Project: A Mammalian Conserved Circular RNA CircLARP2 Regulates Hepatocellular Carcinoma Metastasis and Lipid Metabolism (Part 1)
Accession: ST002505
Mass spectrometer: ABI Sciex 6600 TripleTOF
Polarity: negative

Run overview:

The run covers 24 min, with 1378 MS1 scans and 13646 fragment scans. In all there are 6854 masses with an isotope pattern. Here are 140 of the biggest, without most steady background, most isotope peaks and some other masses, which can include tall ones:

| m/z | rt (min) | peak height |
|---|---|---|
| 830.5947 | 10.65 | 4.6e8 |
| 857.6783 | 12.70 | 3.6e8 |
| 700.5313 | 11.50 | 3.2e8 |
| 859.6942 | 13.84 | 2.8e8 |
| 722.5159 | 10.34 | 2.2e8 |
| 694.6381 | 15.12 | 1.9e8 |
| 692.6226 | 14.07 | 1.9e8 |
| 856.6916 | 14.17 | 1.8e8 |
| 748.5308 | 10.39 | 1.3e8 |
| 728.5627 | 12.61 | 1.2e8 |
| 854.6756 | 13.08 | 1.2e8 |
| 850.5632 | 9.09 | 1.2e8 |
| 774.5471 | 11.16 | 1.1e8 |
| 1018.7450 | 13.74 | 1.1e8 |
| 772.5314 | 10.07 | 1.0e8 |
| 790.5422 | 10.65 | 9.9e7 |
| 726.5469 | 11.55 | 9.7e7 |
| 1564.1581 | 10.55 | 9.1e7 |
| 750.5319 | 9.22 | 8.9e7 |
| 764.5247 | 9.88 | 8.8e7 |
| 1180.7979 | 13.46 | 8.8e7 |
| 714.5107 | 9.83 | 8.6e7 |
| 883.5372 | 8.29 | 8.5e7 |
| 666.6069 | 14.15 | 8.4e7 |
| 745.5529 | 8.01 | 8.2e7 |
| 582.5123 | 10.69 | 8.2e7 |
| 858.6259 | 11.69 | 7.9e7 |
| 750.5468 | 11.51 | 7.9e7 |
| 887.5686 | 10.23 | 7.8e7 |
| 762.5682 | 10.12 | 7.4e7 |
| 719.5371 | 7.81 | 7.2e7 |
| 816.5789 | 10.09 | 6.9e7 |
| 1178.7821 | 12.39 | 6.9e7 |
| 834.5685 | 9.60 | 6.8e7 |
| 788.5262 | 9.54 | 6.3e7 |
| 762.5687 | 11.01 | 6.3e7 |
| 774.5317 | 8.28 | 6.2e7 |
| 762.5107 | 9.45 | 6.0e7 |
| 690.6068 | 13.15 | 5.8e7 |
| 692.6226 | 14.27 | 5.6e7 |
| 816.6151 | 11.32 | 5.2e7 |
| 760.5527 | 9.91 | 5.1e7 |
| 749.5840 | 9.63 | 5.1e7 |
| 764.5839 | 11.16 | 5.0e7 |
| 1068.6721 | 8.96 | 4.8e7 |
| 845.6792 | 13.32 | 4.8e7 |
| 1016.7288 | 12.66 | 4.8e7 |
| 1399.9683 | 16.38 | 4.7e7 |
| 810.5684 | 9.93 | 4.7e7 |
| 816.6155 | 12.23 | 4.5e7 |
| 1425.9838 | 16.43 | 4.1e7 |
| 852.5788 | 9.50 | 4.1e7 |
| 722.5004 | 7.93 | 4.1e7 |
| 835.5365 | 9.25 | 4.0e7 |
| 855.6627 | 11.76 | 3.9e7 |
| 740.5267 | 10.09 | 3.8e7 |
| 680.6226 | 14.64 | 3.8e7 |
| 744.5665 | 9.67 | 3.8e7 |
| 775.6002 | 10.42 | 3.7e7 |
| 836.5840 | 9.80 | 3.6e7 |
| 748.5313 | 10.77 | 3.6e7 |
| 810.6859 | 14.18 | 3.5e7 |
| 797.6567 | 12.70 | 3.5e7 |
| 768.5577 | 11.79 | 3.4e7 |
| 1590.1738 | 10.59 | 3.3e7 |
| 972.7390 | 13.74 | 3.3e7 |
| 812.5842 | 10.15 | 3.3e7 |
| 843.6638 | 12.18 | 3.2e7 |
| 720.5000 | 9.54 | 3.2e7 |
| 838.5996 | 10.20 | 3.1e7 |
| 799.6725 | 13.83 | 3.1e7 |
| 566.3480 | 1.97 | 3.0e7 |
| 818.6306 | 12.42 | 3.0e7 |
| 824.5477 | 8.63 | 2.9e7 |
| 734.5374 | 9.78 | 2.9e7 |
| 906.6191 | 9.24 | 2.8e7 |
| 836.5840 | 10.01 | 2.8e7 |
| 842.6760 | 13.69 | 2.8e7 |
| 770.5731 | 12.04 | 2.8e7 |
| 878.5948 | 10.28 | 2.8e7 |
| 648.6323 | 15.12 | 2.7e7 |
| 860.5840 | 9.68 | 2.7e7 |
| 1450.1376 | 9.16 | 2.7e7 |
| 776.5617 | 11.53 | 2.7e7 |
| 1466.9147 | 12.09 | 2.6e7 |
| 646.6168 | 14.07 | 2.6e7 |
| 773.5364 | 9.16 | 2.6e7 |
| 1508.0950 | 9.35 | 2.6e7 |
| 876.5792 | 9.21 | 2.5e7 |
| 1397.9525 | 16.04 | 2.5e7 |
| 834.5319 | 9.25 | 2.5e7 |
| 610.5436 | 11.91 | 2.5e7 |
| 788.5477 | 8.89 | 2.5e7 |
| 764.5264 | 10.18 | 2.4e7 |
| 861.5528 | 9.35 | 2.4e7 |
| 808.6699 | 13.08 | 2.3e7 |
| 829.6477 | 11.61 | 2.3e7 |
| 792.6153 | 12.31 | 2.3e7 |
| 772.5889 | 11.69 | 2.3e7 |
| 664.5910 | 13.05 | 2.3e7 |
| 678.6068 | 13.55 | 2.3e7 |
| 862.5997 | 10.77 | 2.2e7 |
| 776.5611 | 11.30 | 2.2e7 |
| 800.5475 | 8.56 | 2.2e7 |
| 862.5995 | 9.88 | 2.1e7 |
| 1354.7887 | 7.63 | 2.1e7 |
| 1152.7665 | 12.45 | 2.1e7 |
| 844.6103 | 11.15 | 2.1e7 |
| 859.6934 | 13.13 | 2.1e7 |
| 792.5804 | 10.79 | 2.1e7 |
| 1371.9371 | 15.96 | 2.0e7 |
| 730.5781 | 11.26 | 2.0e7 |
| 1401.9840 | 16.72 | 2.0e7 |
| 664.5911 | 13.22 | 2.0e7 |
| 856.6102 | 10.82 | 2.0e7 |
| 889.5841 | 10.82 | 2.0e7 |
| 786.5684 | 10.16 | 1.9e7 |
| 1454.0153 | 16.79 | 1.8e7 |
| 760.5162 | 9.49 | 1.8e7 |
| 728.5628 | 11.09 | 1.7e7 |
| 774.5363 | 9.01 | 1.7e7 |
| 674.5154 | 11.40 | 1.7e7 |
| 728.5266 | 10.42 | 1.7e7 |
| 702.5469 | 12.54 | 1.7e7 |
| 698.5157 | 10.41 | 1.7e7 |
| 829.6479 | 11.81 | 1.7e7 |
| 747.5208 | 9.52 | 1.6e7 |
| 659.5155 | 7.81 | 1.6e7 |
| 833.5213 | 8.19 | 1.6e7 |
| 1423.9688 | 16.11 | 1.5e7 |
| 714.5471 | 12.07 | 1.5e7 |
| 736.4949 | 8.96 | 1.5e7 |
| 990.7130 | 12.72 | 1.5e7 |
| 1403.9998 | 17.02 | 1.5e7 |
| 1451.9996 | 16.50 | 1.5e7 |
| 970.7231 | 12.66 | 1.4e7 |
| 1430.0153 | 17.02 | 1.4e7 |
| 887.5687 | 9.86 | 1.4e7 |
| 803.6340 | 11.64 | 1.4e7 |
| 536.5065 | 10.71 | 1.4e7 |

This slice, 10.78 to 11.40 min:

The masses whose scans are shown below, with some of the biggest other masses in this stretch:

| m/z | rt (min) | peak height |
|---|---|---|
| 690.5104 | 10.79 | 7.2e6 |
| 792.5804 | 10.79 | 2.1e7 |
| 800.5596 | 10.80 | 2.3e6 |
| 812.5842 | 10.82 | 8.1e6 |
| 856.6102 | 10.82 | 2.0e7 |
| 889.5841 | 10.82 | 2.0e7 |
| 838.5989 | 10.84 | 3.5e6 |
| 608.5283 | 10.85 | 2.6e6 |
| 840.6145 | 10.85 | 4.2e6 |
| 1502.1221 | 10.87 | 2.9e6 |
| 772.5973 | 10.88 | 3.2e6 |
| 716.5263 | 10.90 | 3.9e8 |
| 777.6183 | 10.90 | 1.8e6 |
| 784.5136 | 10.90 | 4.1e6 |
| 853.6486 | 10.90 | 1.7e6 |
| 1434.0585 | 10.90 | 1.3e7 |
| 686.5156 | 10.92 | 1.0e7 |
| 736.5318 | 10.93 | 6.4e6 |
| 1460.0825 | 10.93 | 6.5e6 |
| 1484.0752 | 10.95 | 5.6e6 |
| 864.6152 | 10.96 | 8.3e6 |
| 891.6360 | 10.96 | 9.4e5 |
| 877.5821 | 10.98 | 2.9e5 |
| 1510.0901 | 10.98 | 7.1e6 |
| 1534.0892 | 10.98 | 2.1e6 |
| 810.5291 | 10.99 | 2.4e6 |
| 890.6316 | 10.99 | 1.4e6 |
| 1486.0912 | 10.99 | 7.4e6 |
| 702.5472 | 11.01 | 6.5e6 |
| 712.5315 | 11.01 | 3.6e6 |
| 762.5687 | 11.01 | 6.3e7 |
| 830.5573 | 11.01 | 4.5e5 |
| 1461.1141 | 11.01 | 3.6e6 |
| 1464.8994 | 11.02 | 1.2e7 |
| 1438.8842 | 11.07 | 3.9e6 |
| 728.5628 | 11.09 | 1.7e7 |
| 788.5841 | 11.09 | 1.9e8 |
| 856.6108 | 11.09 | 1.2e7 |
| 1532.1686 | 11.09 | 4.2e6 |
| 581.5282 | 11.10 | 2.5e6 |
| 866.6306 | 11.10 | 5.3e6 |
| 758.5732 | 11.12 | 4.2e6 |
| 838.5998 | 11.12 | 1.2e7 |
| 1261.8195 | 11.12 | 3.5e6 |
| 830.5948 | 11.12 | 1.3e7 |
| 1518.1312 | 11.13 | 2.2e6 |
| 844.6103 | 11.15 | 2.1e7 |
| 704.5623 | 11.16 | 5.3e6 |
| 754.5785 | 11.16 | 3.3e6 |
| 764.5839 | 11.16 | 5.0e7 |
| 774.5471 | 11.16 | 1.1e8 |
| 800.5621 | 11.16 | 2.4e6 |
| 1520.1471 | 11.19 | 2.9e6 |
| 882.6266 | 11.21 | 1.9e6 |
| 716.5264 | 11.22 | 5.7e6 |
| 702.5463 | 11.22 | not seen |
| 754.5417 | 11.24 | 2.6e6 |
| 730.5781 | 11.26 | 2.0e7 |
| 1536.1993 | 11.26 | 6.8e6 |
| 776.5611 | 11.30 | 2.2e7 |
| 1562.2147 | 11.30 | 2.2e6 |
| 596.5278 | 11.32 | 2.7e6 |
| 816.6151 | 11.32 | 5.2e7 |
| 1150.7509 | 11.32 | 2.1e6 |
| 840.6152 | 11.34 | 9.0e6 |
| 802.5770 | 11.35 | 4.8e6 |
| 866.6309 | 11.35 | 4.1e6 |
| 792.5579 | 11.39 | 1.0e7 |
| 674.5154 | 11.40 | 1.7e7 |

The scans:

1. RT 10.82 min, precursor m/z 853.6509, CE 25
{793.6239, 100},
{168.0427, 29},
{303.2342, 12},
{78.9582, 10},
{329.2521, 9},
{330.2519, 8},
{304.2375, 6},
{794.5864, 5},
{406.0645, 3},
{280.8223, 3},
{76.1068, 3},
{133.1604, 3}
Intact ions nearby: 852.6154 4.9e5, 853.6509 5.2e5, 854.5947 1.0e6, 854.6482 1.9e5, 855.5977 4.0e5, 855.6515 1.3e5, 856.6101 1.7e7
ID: Probably SM 42:4;O2, C47H89N2O6P, as [M+HCOO]-. (p = 0.85).
Peaks: 168.0427 C4H11NO4P-; 303.2342 C20H31O2-; 793.6239 C46H86N2O6P- (C2H4O2 lost)

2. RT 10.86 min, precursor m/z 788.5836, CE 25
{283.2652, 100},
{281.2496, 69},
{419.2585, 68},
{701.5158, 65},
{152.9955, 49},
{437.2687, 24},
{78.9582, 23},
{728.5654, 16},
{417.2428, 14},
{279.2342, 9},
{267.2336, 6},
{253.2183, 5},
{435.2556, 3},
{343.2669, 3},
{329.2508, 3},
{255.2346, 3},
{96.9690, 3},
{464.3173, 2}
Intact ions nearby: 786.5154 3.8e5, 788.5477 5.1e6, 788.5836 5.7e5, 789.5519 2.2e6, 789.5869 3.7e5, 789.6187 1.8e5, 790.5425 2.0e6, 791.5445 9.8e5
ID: Ion formula probably C43H83NO9P-. (p = 0.82) Class: Glycerophospholipids. The spectrum may be mixed.
Peaks: 152.9955 C3H6O5P-; 253.2183 C16H29O2-; 267.2336 C17H31O2-; 279.2342 C18H31O2-; 281.2496 C18H33O2-; 283.2652 C18H35O2-; 417.2428 C21H38O6P-; 419.2585 C21H40O6P-; 437.2687 C21H42O7P-; 701.5158 C39H74O8P- (C4H9NO lost)

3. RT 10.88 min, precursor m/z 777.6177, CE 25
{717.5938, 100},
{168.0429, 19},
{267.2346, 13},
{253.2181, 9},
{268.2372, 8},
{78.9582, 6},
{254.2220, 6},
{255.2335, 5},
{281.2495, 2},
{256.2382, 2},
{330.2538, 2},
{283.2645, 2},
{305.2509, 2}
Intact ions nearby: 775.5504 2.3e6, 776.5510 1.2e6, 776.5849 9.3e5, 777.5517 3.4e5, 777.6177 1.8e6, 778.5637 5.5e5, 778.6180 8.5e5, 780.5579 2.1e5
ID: sphingomyelin; SM 36:0;O2; C41H85N2O6P; [M+HCOO]-.
Peaks: 168.0429 C4H11NO4P-; 253.2181 C16H29O2-; 255.2335 C16H31O2-; 267.2346 C17H31O2-; 717.5938 C40H82N2O6P- (C2H4O2 lost)

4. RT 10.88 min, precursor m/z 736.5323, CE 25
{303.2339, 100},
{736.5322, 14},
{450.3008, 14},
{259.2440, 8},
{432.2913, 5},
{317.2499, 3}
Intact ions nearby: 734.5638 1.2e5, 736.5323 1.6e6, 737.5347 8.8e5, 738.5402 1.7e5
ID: Ion formula probably C42H75NO7P-.
Peaks: 259.2440 C19H31-; 303.2339 C20H31O2-; 450.3008 C22H45NO6P-; 736.5322 precursor

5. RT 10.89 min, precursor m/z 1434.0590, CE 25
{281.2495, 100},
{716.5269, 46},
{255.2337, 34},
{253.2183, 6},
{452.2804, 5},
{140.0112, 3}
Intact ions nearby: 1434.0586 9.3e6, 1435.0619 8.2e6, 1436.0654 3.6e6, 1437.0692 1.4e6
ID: Ion formula C78H151N2O16P2-; adduct and structure open. (p = 0.98). Class: Glycerophospholipids. This ion alone may not settle the call.
Peaks: 253.2183 C16H29O2-; 255.2337 C16H31O2-; 281.2495 C18H33O2-; 452.2804 C21H43NO7P-

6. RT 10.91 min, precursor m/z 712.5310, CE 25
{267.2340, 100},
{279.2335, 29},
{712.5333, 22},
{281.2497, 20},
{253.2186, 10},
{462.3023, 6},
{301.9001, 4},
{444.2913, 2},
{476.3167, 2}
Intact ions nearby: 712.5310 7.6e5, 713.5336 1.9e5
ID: Ion formula probably C40H75NO7P-.
Peaks: 253.2186 C16H29O2-; 267.2340 C17H31O2-; 279.2335 C18H31O2-; 281.2497 C18H33O2-; 712.5333 precursor

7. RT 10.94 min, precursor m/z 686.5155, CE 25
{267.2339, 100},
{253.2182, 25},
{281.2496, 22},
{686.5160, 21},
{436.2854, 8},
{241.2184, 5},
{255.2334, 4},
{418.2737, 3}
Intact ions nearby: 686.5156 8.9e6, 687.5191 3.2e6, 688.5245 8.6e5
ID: Ion formula C38H73NO7P-; adduct and structure open. (p = 1.00). Class: Glycerophospholipids.
Peaks: 241.2184 C15H29O2-; 253.2182 C16H29O2-; 267.2339 C17H31O2-; 281.2496 C18H33O2-; 436.2854 C21H43NO6P-; 686.5160 precursor

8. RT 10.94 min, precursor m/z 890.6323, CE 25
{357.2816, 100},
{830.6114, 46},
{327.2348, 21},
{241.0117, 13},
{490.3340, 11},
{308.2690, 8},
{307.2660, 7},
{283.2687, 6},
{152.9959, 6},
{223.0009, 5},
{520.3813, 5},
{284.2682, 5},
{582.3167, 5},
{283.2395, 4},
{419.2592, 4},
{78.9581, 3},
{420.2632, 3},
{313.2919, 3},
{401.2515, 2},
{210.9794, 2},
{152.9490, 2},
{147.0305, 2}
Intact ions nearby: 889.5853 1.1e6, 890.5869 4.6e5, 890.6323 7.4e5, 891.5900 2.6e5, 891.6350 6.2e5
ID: [M+HCOO]- of PC O-42:7, C50H88NO7P. (p = 0.96).
Peaks: 152.9959 C3H6O5P-; 241.0117 C6H10O8P-; 307.2660 C20H35O2-; 327.2348 C22H31O2-; 357.2816 C24H37O2-; 520.3813 C34H50NO3-; 830.6114 C49H85NO7P- (C2H4O2 lost)

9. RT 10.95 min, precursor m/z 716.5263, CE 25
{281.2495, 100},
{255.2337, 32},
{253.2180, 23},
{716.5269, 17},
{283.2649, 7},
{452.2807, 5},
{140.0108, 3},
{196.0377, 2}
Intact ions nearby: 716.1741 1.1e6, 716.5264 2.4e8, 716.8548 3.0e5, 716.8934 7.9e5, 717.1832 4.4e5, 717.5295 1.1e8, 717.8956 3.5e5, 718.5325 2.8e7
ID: phosphatidylethanolamine; PE 16:0_18:1; C39H76NO8P; [M-H]-.
Peaks: 253.2180 C16H29O2-; 255.2337 C16H31O2-; 281.2495 C18H33O2-; 283.2649 C18H35O2-; 452.2807 C21H43NO7P-; 716.5269 precursor

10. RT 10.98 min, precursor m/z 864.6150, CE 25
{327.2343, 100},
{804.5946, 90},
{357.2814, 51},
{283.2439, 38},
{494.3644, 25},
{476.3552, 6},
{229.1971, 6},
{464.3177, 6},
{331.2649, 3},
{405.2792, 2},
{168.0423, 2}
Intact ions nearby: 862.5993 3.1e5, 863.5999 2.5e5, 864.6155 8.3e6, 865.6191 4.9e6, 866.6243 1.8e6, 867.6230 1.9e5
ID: [M+HCOO]- of PC O-40:6, C48H86NO7P. (p = 0.94).
Peaks: 229.1971 C17H25-; 283.2439 C21H31-; 327.2343 C22H31O2-; 357.2814 C24H37O2-; 464.3177 C30H42NO3-; 804.5946 C47H83NO7P- (C2H4O2 lost)

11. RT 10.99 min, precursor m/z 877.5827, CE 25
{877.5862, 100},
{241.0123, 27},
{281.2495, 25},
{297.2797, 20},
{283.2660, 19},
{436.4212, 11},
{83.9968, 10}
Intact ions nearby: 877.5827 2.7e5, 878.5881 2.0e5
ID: phosphatidylinositol; PI 18:1_19:0; C46H87O13P; [M-H]-.
Peaks: 241.0123 C6H10O8P-; 281.2495 C18H33O2-; 283.2660 C18H35O2-; 877.5862 precursor

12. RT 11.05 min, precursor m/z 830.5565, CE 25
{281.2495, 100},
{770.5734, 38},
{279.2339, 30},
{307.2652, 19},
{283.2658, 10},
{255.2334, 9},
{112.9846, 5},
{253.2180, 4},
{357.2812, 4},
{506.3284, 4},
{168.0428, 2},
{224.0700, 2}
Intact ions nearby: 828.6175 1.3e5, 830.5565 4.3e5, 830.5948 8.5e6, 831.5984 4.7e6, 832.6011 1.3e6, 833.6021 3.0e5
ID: Ion formula probably C42H82NNaO11P-. This ion alone may not settle the call. (p = 0.55) The spectrum may be mixed.
Peaks: 253.2180 C16H29O2-; 255.2334 C16H31O2-; 279.2339 C18H31O2-; 281.2495 C18H33O2-; 283.2658 C18H35O2-; 307.2652 C20H35O2-

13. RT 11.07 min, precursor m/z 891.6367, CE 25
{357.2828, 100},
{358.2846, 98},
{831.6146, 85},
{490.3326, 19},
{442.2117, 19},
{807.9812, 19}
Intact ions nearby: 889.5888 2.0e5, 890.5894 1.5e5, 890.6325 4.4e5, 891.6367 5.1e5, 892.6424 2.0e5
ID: Ion formula C51H89NO9P-; adduct and structure open. The selected precursor is its M+1 isotope peak.

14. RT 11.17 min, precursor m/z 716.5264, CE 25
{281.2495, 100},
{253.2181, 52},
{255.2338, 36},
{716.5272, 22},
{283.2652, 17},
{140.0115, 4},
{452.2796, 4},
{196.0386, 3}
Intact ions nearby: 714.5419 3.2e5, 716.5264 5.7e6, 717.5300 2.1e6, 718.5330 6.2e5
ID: Lipid: PE 34:1 (C39H76NO8P, [M-H]-). Only the total of carbons and double bonds is known.
Peaks: 140.0115 C2H7NO4P-; 253.2181 C16H29O2-; 255.2338 C16H31O2-; 281.2495 C18H33O2-; 283.2652 C18H35O2-; 452.2796 C21H43NO7P-; 716.5272 precursor

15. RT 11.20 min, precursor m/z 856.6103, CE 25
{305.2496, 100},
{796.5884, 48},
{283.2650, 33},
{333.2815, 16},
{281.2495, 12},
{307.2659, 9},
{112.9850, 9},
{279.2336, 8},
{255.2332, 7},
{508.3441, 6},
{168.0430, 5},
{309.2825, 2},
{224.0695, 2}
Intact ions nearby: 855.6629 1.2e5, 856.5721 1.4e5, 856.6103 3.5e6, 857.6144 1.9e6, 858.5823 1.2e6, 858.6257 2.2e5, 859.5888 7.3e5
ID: The fragments point to phosphatidylcholine: PC 18:0_20:3, C46H86NO8P, [M+HCOO]-. Double-bond positions are not determined.
Peaks: 168.0430 C4H11NO4P-; 255.2332 C16H31O2-; 279.2336 C18H31O2-; 281.2495 C18H33O2-; 283.2650 C18H35O2-; 305.2496 C20H33O2-; 307.2659 C20H35O2-; 333.2815 C22H37O2-; 796.5884 C45H83NO8P- (C2H4O2 lost)

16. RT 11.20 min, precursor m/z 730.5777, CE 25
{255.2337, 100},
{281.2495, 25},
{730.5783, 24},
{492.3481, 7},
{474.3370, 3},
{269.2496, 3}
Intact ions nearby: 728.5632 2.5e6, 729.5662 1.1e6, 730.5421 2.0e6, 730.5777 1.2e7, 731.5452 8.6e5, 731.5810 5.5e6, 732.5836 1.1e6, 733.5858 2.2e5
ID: Ion formula C41H81NO7P-; adduct and structure open. (p = 0.98). Class: Glycerophospholipids.
Peaks: 255.2337 C16H31O2-; 281.2495 C18H33O2-; 492.3481 C25H51NO6P-; 730.5783 precursor

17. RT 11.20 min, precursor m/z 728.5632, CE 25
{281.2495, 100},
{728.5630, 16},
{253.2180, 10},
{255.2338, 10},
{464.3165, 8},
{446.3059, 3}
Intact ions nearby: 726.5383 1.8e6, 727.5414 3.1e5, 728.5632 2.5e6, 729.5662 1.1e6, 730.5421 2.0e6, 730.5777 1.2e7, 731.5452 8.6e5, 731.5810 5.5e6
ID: Ion formula C41H79NO7P-; adduct and structure open. (p = 1.00). Class: Glycerophospholipids.
Peaks: 253.2180 C16H29O2-; 255.2338 C16H31O2-; 281.2495 C18H33O2-; 464.3165 C23H47NO6P-; 728.5630 precursor

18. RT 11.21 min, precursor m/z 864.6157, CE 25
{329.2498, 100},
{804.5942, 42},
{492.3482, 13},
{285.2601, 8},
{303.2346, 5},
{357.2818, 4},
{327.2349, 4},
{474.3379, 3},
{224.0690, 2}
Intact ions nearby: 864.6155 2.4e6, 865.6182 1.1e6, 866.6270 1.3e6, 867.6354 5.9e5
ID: Ion C49H87NO9P-, likely [M+HCOO]- of C48H86NO7P; structure open. (p = 0.97). Class: Glycerophospholipids.
Peaks: 285.2601 C21H33-; 303.2346 C20H31O2-; 327.2349 C22H31O2-; 329.2498 C22H33O2-; 357.2818 C24H37O2-; 492.3482 C25H51NO6P-; 804.5942 C47H83NO7P- (C2H4O2 lost)

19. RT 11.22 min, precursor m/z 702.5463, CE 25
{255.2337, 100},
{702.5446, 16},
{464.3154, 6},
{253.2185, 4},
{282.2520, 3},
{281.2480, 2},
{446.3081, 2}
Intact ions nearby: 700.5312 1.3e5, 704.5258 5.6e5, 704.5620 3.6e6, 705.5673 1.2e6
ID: Ion C39H77NO7P-, likely [M-H]- of C39H78NO7P; structure open. (p = 0.97). Class: Glycerophospholipids.
Peaks: 255.2337 C16H31O2-; 464.3154 C23H47NO6P-; 702.5446 precursor

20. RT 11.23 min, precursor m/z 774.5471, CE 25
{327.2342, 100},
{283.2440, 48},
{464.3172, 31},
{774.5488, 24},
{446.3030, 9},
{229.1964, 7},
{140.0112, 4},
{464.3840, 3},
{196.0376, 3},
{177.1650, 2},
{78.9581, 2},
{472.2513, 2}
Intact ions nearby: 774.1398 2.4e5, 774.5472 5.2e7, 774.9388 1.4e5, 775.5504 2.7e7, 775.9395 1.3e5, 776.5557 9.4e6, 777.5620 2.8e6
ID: Ion formula C45H77NO7P-; adduct and structure open. (p = 1.00). Class: Glycerophospholipids.
Peaks: 229.1964 C17H25-; 283.2440 C21H31-; 327.2342 C22H31O2-; 774.5488 precursor

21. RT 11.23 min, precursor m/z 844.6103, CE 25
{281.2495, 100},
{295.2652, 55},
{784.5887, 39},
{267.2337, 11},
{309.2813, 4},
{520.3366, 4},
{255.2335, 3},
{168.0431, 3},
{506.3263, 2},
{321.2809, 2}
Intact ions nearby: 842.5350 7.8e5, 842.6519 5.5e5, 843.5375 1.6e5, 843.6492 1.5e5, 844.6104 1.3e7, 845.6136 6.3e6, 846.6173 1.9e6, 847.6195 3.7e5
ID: Level 3: PC 18:1_19:1 | C45H86NO8P | [M+HCOO]-. Chain lengths come from the fragments; sn-positions and double-bond positions are open.
Peaks: 267.2337 C17H31O2-; 281.2495 C18H33O2-; 295.2652 C19H35O2-; 784.5887 C44H83NO8P- (C2H4O2 lost)

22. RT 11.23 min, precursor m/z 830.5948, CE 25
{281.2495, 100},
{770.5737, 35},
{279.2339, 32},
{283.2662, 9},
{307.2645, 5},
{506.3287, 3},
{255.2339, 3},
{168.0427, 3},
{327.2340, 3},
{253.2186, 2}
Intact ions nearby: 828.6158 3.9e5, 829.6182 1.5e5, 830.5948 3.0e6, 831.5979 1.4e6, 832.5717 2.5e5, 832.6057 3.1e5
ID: Level 3: PC 18:1_18:1 | C44H84NO8P | [M+HCOO]-.
Peaks: 279.2339 C18H31O2-; 281.2495 C18H33O2-; 307.2645 C20H35O2-; 770.5737 C43H81NO8P- (C2H4O2 lost)

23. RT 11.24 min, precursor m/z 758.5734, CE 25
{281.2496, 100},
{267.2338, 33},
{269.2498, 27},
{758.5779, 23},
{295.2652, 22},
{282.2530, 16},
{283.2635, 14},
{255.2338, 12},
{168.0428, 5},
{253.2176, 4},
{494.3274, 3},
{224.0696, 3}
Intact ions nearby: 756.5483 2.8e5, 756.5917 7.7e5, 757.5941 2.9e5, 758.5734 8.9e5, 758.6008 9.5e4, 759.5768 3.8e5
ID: Ion C42H81NO8P-, likely [M-H]- of C42H82NO8P; structure open. (p = 0.97). Class: Glycerophospholipids.
Peaks: 168.0428 C4H11NO4P-; 253.2176 C16H29O2-; 255.2338 C16H31O2-; 267.2338 C17H31O2-; 269.2498 C17H33O2-; 281.2496 C18H33O2-; 295.2652 C19H35O2-; 758.5779 precursor

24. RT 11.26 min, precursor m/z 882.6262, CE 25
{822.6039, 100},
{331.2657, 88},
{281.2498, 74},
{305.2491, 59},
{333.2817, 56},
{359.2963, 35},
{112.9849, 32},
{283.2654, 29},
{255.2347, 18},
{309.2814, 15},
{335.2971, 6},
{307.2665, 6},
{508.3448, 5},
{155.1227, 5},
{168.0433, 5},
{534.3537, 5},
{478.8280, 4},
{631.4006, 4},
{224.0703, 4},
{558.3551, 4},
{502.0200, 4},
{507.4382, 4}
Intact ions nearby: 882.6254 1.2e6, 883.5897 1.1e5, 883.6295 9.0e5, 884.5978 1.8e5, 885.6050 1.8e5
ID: Level 3: PC 40:4 | C48H88NO8P | [M+HCOO]-. Sum composition; the individual chains are not resolved.
Peaks: 168.0433 C4H11NO4P-; 224.0703 C7H15NO5P-; 255.2347 C16H31O2-; 281.2498 C18H33O2-; 283.2654 C18H35O2-; 305.2491 C20H33O2-; 309.2814 C20H37O2-; 331.2657 C22H35O2-; 333.2817 C22H37O2-; 335.2971 C22H39O2-; 359.2963 C24H39O2-; 631.4006 C33H60O9P-; 822.6039 C47H85NO8P- (C2H4O2 lost)

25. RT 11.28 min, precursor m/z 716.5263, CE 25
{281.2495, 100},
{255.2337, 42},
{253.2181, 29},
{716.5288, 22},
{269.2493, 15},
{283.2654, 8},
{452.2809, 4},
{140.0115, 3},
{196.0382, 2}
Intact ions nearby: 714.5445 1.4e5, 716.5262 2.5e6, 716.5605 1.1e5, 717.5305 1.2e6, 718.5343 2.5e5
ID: PE 16:0_18:1, C39H76NO8P, [M-H]-; phosphatidylethanolamine by its class-specific fragments. Chain lengths come from the fragments; sn-positions and double-bond positions are open.
Peaks: 253.2181 C16H29O2-; 255.2337 C16H31O2-; 269.2493 C17H33O2-; 281.2495 C18H33O2-; 283.2654 C18H35O2-; 452.2809 C21H43NO7P-; 716.5288 precursor

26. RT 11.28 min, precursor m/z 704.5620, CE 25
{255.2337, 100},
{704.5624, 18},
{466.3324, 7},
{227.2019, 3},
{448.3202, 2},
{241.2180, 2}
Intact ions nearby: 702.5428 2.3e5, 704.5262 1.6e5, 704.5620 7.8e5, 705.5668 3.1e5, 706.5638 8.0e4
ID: Ion formula C39H79NO7P-; adduct and structure open. (p = 0.98). Class: Glycerophospholipids.
Peaks: 255.2337 C16H31O2-; 466.3324 C23H49NO6P-; 704.5624 precursor

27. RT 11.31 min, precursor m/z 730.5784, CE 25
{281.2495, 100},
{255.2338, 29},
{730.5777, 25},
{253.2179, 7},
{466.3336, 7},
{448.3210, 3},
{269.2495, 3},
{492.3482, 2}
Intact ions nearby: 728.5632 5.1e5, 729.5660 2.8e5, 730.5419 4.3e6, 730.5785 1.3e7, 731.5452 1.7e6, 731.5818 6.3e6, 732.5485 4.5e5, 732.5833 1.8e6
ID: [M-H]- of PE O-36:1, C41H82NO7P. (p = 0.96).
Peaks: 253.2179 C16H29O2-; 255.2338 C16H31O2-; 281.2495 C18H33O2-; 730.5777 precursor

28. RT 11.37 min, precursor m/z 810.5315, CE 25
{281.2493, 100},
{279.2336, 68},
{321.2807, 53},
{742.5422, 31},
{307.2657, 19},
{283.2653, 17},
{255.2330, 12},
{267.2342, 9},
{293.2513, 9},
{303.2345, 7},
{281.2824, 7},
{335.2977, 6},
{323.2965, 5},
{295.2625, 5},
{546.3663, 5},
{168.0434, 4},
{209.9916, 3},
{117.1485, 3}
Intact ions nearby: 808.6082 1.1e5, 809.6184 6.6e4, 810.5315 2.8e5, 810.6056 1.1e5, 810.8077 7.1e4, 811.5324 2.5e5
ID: Ion C44H77NO10P-, likely [M+HCOO]- of C43H76NO8P; structure open. (p = 0.95). Class: Glycerophospholipids.
Peaks: 168.0434 C4H11NO4P-; 255.2330 C16H31O2-; 267.2342 C17H31O2-; 279.2336 C18H31O2-; 281.2493 C18H33O2-; 283.2653 C18H35O2-; 303.2345 C20H31O2-; 307.2657 C20H35O2-; 321.2807 C21H37O2-; 323.2965 C21H39O2-

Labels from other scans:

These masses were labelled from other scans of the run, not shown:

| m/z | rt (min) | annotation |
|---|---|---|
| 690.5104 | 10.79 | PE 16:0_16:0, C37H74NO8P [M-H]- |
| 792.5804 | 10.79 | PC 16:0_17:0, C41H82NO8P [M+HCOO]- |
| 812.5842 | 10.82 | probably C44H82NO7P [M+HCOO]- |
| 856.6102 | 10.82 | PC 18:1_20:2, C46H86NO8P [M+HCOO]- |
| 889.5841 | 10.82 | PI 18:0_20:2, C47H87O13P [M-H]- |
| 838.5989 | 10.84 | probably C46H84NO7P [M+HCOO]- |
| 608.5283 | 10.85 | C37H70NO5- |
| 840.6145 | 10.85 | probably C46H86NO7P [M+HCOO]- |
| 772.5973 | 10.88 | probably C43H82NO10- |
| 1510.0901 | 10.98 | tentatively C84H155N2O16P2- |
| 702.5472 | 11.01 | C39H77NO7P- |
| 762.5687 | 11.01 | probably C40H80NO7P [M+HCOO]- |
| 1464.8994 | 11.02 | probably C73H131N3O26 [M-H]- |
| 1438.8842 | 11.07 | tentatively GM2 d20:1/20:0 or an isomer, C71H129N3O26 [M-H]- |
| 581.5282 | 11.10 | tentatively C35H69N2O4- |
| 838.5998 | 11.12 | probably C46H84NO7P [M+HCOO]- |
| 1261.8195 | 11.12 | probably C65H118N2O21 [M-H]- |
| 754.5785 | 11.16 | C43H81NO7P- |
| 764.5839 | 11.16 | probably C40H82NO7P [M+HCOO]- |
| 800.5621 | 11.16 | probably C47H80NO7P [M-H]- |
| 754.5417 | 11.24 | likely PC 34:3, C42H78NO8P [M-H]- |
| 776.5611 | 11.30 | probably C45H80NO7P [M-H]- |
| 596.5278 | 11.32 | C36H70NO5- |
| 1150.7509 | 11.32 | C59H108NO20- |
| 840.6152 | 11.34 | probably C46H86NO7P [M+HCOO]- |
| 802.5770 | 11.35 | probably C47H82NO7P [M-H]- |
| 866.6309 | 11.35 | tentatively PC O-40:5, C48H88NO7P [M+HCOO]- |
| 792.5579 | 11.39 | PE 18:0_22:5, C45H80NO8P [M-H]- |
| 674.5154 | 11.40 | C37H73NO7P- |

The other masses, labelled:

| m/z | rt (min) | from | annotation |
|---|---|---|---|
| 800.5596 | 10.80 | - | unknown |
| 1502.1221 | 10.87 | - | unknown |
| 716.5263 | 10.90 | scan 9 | PE 16:0_18:1, C39H76NO8P [M-H]- |
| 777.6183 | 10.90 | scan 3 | SM 36:0;O2, C41H85N2O6P [M+HCOO]- |
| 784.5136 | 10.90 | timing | probably [M-H+HCOONa]- of the molecule that gives 716.5263 (PE 16:0_18:1) |
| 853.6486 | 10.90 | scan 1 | likely SM 42:4;O2, C47H89N2O6P [M+HCOO]- |
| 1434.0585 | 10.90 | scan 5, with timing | probably [2M-H]- of the molecule that gives 716.5263 (PE 16:0_18:1) |
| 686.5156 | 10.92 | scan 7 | C38H73NO7P- |
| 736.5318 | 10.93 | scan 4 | tentatively C42H75NO7P- |
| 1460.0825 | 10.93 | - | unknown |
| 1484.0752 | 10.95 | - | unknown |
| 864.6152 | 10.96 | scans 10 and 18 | PC O-40:6, C48H86NO7P [M+HCOO]- |
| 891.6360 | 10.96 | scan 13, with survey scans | probably an isotope peak of 890.6316 |
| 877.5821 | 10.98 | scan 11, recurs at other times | PI 18:1_19:0, C46H87O13P [M-H]- (perhaps background, or a peak's tail) |
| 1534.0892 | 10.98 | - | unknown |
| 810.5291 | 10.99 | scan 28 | probably C43H76NO8P [M+HCOO]- |
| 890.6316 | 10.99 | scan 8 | PC O-42:7, C50H88NO7P [M+HCOO]- |
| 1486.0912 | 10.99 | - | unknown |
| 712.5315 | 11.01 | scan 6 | tentatively C40H75NO7P- |
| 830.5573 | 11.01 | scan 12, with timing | probably [M+HCOO+HCOONa]- of the molecule that gives 762.5687 (C40H80NO7P) |
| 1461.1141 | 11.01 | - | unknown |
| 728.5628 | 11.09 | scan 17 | C41H79NO7P- |
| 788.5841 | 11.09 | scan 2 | tentatively C43H83NO9P- (the spectrum may be mixed) |
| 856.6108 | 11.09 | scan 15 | PC 18:0_20:3, C46H86NO8P [M+HCOO]- |
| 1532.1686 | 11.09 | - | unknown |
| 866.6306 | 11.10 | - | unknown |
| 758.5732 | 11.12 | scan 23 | probably C42H82NO8P [M-H]- |
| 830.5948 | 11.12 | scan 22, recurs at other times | PC 18:1_18:1, C44H84NO8P [M+HCOO]- (perhaps background, or a peak's tail) |
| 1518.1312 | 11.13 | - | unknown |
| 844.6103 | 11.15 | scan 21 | PC 18:1_19:1, C45H86NO8P [M+HCOO]- |
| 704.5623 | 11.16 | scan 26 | C39H79NO7P- |
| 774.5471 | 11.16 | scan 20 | C45H77NO7P- |
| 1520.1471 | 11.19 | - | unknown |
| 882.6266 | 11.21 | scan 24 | PC 40:4, C48H88NO8P [M+HCOO]- |
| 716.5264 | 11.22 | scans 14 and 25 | PE 34:1, C39H76NO8P [M-H]- |
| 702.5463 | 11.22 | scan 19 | probably C39H78NO7P [M-H]- (not in the survey scan, so doubtful) |
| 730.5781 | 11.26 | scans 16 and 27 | PE O-36:1, C41H82NO7P [M-H]- |
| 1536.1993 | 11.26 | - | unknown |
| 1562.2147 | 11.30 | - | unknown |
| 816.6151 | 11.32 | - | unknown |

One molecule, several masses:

- At 10.90 min, 3 masses probably come from one molecule, PE 16:0_18:1 (C39H76NO8P): 716.5263 [M-H]-, 784.5136 [M-H+HCOONa]- and 1434.0585 [2M-H]-.
- At 11.01 min, 2 masses probably come from one molecule, C40H80NO7P: 762.5687 [M+HCOO]- and 830.5573 [M+HCOO+HCOONa]-.